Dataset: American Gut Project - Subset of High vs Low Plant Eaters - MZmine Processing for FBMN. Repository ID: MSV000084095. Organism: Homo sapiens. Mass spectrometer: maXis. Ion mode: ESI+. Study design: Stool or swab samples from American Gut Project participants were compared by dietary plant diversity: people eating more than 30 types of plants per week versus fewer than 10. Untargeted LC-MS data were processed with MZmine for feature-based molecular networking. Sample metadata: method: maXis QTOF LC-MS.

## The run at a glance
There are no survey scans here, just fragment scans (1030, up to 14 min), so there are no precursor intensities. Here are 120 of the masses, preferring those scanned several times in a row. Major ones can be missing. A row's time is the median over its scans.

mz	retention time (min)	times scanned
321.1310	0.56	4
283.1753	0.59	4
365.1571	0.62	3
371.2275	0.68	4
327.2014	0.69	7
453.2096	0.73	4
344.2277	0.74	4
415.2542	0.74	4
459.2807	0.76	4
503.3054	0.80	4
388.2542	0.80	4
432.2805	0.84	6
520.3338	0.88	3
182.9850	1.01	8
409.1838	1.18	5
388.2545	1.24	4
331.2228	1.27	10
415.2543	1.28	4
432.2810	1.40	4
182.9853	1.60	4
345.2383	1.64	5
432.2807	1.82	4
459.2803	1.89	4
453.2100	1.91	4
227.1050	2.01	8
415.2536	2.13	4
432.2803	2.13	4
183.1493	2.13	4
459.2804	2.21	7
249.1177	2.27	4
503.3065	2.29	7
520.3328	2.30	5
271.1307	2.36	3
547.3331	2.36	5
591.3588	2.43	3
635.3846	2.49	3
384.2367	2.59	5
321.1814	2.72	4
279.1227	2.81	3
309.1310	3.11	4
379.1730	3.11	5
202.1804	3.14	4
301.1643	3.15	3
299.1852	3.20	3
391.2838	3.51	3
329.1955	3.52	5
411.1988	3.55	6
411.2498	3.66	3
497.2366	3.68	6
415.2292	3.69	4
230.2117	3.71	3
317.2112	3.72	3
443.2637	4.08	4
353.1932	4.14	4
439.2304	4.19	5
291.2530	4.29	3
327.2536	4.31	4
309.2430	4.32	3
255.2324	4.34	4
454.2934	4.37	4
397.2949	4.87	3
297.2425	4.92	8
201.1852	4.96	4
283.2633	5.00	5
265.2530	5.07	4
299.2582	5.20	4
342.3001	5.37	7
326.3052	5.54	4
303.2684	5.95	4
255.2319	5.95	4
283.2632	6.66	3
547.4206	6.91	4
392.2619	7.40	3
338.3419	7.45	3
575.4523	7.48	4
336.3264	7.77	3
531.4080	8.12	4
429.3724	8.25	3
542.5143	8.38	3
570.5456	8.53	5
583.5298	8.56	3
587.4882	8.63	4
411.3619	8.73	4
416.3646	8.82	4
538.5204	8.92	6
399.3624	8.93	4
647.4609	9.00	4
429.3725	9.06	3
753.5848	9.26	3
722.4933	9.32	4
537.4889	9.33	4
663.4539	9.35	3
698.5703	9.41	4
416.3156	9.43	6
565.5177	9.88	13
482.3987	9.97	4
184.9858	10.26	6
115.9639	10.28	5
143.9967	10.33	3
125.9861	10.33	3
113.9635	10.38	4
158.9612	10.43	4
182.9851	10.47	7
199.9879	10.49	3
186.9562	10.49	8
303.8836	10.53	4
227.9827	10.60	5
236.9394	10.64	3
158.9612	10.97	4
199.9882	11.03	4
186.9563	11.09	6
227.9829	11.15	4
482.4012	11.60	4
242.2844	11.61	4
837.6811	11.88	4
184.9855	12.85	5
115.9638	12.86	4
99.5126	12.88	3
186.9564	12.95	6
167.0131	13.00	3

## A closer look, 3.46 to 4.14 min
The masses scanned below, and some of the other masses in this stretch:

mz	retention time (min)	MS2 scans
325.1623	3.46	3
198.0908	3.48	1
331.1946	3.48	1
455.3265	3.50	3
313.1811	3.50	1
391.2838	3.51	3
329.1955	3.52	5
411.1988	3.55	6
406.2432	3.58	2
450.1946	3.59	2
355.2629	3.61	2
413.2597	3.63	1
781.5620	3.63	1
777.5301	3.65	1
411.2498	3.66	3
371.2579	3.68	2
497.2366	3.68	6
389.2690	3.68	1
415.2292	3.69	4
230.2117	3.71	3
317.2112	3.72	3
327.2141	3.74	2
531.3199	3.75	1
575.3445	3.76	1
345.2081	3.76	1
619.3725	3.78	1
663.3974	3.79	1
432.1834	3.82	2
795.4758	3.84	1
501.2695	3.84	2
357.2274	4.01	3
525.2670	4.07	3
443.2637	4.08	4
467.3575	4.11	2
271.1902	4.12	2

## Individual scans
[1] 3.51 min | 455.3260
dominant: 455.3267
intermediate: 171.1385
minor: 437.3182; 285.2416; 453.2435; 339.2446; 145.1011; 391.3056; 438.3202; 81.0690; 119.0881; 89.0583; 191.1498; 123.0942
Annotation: By mass alone: 171.1385 C10H19O2+, 145.1011 C11H13+.

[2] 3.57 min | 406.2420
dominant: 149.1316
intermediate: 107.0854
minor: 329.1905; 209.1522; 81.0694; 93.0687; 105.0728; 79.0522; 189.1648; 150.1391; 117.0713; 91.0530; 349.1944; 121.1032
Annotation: Tentative composition C19H36NO8+. A better scan would help confirm this. Confidence 0.75.
Assigned peaks: 149.1316 C11H17+; 107.0854 C8H11+; 81.0694 C6H9+

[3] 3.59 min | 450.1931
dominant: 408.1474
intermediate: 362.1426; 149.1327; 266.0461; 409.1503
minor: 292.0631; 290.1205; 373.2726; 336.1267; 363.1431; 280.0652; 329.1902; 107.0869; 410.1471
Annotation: Neutral losses: C3H6 to 408.1474. By mass alone: 149.1327 C11H17+.

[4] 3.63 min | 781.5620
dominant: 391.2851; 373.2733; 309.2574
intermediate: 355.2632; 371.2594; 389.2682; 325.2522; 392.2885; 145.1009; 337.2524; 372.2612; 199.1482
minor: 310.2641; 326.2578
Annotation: Ion formula C48H77O8+; adduct and structure open. Confidence 1.00. Likely class: Steroids and steroid derivatives.
Assigned peaks: 391.2851 C24H39O4+; 389.2682 C24H37O4+; 373.2733 C24H37O3+; 371.2594 C24H35O3+; 355.2632 C24H35O2+; 337.2524 C24H33O+; 325.2522 C23H33O+; 310.2641 C23H34+•; 309.2574 C23H33+; 199.1482 C15H19+; 145.1009 C11H13+

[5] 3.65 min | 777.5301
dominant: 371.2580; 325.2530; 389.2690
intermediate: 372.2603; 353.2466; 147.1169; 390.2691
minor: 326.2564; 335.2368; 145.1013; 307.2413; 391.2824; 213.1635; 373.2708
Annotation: Ion formula C48H73O8+; adduct and structure open. Confidence 1.00.
Assigned peaks: 391.2824 C24H39O4+; 389.2690 C24H37O4+; 371.2580 C24H35O3+; 353.2466 C24H33O2+; 335.2368 C24H31O+; 325.2530 C23H33O+; 307.2413 C23H31+; 213.1635 C16H21+; 147.1169 C11H15+; 145.1013 C11H13+

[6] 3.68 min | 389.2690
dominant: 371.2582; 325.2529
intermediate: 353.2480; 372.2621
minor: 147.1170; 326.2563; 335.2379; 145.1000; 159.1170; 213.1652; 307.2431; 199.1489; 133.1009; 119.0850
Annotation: Ion formula C24H37O4+; adduct and structure open. Confidence 1.00. Likely class: Steroids and steroid derivatives.
Assigned peaks: 371.2582 C24H35O3+ loss of H2O; 353.2480 C24H33O2+ loss of 2 H2O; 335.2379 C24H31O+ loss of 3 H2O; 325.2529 C23H33O+ loss of CH2O2 + H2O; 307.2431 C23H31+; 199.1489 C15H19+ loss of C9H18O4; 159.1170 C12H15+; 147.1170 C11H15+; 133.1009 C10H13+; 119.0850 C9H11+

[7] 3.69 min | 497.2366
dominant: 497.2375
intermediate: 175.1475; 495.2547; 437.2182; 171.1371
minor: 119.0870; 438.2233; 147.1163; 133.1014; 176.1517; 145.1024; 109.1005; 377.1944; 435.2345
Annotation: Tentative composition C23H38NaO10+. Confidence 0.68.
Assigned peaks: 497.2375 precursor; 437.2182 C23H33O8+; 435.2345 C22H36NaO7+ loss of CH2O3; 175.1475 C13H19+; 171.1371 C10H19O2+; 147.1163 C11H15+; 133.1014 C10H13+; 109.1005 C8H13+

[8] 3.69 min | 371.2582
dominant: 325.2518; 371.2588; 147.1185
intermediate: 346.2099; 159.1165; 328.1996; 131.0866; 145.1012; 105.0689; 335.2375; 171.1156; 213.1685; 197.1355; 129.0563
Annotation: Ion formula C24H35O3+; adduct and structure open.

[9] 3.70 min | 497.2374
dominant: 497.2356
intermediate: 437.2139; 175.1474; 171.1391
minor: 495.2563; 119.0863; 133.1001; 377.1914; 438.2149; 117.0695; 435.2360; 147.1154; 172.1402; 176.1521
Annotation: By mass alone: 117.0695 C9H9+.

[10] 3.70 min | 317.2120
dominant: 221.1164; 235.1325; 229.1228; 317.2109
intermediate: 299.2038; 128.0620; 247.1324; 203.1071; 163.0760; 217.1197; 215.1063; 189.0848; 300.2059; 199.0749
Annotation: Tentative composition C20H29O3+. Confidence 0.85.
Structure candidates for C20H28O3 [M+H]+, most likely first: Taxodone, CC(C)C1=CC2=CC(O)C3C(C)(C)CCCC3(C)C2=C(O)C1=O: 0.32; 6-Hydroxysugiol, CC(C)c1cc2c(cc1O)C1(C)CCCC(C)(C)C1C(O)C2=O: 0.05; other: 0.63
Assigned peaks: 317.2109 precursor; 247.1324 C15H19O3+ loss of C5H10; 235.1325 C14H19O3+ loss of C6H10; 229.1228 C15H17O2+ loss of C5H12O; 221.1164 C13H17O3+ loss of C7H12; 215.1063 C14H15O2+ loss of C6H14O; 203.1071 C13H15O2+ loss of C7H14O; 163.0760 C10H11O2+ loss of C10H18O; 128.0620 C10H8+•

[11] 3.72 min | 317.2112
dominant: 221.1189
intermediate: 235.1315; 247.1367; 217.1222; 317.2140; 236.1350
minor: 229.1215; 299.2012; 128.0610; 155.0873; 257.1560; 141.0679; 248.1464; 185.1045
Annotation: Likely formula C20H28O3 ([M+H]+, ion C20H29O3+).

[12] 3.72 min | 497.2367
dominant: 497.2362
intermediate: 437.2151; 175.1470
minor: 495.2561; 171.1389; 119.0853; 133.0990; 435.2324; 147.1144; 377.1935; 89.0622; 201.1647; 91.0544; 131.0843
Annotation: Neutral losses: C2H4O2 to 437.2151. By mass alone: 119.0853 C9H11+, 91.0544 C7H7+.

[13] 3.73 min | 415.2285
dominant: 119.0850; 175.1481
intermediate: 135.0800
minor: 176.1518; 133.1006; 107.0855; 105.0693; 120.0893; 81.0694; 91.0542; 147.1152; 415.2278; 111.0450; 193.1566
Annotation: By mass alone: 133.1006 C10H13+, 119.0850 C9H11+, 107.0855 C8H11+, 105.0693 C8H9+.

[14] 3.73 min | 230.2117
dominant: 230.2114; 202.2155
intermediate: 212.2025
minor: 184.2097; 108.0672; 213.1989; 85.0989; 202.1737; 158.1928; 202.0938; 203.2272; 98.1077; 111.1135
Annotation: Likely formula C13H27NO2 ([M+H]+, ion C13H28NO2+). A better scan would help confirm this. Confidence 0.89.
Assigned peaks: 230.2114 precursor; 202.2155 C12H28NO+ loss of CO

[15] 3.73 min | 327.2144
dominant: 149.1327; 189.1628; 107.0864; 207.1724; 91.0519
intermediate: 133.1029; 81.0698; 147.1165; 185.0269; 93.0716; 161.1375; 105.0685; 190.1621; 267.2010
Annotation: By mass alone: 149.1327 C11H17+, 147.1165 C11H15+, 81.0698 C6H9+.

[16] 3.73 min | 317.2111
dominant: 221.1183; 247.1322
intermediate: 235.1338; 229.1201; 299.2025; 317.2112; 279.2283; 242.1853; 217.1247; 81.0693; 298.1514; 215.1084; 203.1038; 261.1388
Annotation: Likely formula C20H28O3 ([M+H]+, ion C20H29O3+).

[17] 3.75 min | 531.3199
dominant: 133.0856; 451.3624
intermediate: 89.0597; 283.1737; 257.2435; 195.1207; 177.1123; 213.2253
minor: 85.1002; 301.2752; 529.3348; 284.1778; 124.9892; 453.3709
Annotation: [M+H]+ of C24H50O10S; a weak lead is CCCCCCCCCCCCOCCOCCOCCOCCOCCOCCOS(=O)(=O)O or something close to it. Confidence 0.53.
Assigned peaks: 451.3624 C24H51O7+ loss of SO3; 195.1207 C12H19S+; 177.1123 C8H17O4+; 133.0856 C6H13O3+; 89.0597 C4H9O2+; 85.1002 C6H13+

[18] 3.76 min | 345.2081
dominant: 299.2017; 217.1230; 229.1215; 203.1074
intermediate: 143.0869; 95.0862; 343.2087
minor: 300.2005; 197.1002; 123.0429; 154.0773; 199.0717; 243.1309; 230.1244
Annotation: Neutral losses: CH2O2 to 299.2017. By mass alone: 95.0862 C7H11+.

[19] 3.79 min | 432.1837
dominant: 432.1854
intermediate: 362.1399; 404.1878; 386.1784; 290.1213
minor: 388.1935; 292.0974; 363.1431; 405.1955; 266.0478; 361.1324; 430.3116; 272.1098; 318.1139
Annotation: Neutral losses: CO to 404.1878, CO2 to 388.1935, CH2O2 to 386.1784.

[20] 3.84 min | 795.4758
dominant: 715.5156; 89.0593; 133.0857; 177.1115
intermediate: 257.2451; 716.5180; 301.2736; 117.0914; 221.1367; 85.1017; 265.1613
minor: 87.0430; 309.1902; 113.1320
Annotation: Likely formula C36H74O16S ([M+H]+, ion C36H75O16S+). Confidence 0.85.
Structure candidates for C36H74O16S [M+H]+, most likely first: CCCCCCCCCCCCOCCOCCOCCOCCOCCOCCOCCOCCOCCOCCOCCOCCOS(=O)(=O)O: 0.53; other: 0.47
Assigned peaks: 309.1902 C14H29O7+; 301.2736 C18H37O3+; 265.1613 C16H25OS+; 221.1367 C14H21S+; 177.1115 C8H17O4+; 133.0857 C6H13O3+; 117.0914 C6H13O2+; 113.1320 C8H17+; 89.0593 C4H9O2+; 85.1017 C6H13+

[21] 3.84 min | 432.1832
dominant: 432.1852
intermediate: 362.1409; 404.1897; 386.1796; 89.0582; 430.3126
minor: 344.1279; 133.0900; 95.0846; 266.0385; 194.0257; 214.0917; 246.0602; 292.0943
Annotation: Unassigned.

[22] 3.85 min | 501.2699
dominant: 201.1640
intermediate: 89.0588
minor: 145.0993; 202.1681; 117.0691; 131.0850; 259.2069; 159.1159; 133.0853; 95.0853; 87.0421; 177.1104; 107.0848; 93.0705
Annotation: Likely formula C25H40O10 ([M+H]+, ion C25H41O10+). Confidence 0.76.
Assigned peaks: 201.1640 C15H21+; 159.1159 C12H15+; 133.0853 C6H13O3+; 131.0850 C10H11+; 117.0691 C9H9+; 107.0848 C8H11+; 95.0853 C7H11+; 93.0705 C7H9+; 89.0588 C4H9O2+

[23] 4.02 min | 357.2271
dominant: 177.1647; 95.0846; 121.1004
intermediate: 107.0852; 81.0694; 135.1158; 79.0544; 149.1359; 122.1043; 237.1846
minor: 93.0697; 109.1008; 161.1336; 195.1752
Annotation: Ion formula C19H33O6+; adduct and structure open. A better scan would help confirm this. Confidence 0.97.
Assigned peaks: 237.1846 C15H25O2+ loss of C4H8O4; 195.1752 C13H23O+ loss of C6H10O5; 177.1647 C13H21+ loss of C6H12O6; 135.1158 C10H15+; 121.1004 C9H13+; 109.1008 C8H13+; 107.0852 C8H11+; 95.0846 C7H11+; 93.0697 C7H9+; 81.0694 C6H9+; 79.0544 C6H7+

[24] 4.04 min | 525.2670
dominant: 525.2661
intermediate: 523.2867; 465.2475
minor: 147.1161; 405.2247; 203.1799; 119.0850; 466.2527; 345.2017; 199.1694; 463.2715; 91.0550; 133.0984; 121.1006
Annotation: By mass alone: 147.1161 C11H15+, 121.1006 C9H13+, 119.0850 C9H11+.

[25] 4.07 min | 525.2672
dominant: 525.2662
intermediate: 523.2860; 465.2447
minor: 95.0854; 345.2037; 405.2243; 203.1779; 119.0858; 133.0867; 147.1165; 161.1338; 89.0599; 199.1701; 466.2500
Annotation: Neutral losses: C2H4O2 to 465.2447, C6H12O6 to 345.2037. By mass alone: 147.1165 C11H15+, 119.0858 C9H11+, 95.0854 C7H11+, 89.0599 C4H9O2+.

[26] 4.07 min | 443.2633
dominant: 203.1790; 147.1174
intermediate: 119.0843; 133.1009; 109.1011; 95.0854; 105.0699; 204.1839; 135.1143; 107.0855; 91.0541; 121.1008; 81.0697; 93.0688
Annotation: Tentative composition C23H39O8+. Confidence 0.56.
Structure candidates for C23H38O8 [M+H]+, most likely first: Cochliobolin E, CC(=O)OCC1C2C(COC3OC(CO)C(O)C(O)C3O)=C(C)C1(C)CCC2C(C)C: 0.11; other: 0.89
Assigned peaks: 203.1790 C15H23+; 147.1174 C11H15+; 133.1009 C10H13+; 121.1008 C9H13+; 109.1011 C8H13+; 107.0855 C8H11+; 105.0699 C8H9+; 95.0854 C7H11+; 93.0688 C7H9+; 91.0541 C7H7+; 81.0697 C6H9+

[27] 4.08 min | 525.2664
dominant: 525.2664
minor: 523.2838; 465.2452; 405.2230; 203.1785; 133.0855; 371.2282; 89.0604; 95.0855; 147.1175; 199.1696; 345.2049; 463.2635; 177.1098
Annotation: Neutral losses: C2H4O2 to 465.2452. By mass alone: 95.0855 C7H11+, 89.0604 C4H9O2+.

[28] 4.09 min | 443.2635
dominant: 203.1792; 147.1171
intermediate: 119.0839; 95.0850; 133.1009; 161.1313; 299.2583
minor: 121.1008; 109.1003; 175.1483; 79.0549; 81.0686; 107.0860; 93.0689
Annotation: Tentative composition C23H39O8+. Confidence 0.56.
Structure candidates for C23H38O8 [M+H]+, most likely first: Cochliobolin E, CC(=O)OCC1C2C(COC3OC(CO)C(O)C(O)C3O)=C(C)C1(C)CCC2C(C)C: 0.11; other: 0.89
Assigned peaks: 299.2583 C18H35O3+ loss of C5H4O5; 203.1792 C15H23+; 175.1483 C13H19+; 147.1171 C11H15+; 133.1009 C10H13+; 121.1008 C9H13+; 109.1003 C8H13+; 107.0860 C8H11+; 95.0850 C7H11+; 93.0689 C7H9+; 79.0549 C6H7+

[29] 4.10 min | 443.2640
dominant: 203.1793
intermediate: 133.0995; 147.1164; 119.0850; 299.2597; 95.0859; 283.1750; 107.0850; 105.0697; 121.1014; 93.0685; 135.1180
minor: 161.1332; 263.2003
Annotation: Likely formula C23H38O8 ([M+H]+, ion C23H39O8+). A better scan would help confirm this. Confidence 0.87.
Assigned peaks: 283.1750 C12H27O7+ loss of C11H12O; 263.2003 C17H27O2+ loss of C6H12O6; 203.1793 C15H23+; 161.1332 C12H17+; 147.1164 C11H15+; 121.1014 C9H13+; 119.0850 C9H11+; 107.0850 C8H11+; 105.0697 C8H9+; 95.0859 C7H11+

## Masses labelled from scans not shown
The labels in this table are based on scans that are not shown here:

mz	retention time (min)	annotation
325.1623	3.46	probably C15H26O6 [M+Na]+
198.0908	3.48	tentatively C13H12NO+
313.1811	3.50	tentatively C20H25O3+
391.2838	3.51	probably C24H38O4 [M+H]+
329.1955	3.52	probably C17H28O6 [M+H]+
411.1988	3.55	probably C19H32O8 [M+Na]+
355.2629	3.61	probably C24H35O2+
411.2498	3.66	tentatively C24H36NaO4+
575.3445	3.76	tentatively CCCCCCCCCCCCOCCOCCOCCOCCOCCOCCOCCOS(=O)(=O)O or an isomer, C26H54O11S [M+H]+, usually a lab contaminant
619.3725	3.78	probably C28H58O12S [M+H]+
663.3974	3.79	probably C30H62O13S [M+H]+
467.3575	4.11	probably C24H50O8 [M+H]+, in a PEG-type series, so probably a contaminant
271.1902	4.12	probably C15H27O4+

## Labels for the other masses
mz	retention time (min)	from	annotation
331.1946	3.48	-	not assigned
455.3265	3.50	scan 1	not assigned
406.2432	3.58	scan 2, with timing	probably [M+NH4]+ of the molecule that gives 411.1988 (C19H32O8)
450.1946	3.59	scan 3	not assigned
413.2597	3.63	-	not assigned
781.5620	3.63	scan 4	C48H77O8+
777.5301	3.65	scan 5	C48H73O8+
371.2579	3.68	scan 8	probably C24H35O3+
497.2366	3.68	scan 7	tentatively C23H38NaO10+
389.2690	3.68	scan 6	C24H37O4+
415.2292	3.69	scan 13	not assigned
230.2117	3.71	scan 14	probably C13H27NO2 [M+H]+
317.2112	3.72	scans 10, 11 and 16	probably C20H28O3 [M+H]+
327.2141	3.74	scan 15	not assigned
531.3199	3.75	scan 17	tentatively CCCCCCCCCCCCOCCOCCOCCOCCOCCOCCOS(=O)(=O)O or an isomer, C24H50O10S [M+H]+, usually a lab contaminant
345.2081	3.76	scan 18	not assigned
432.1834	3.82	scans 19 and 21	not assigned
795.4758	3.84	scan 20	probably C36H74O16S [M+H]+
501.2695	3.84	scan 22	probably C25H40O10 [M+H]+
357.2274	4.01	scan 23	probably C19H33O6+
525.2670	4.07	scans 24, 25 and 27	not assigned
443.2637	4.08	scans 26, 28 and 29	probably C23H38O8 [M+H]+

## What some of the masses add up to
- At 3.55 min, 2 masses probably come from one molecule, C19H32O8: 411.1988 [M+Na]+ and 406.2432 [M+NH4]+.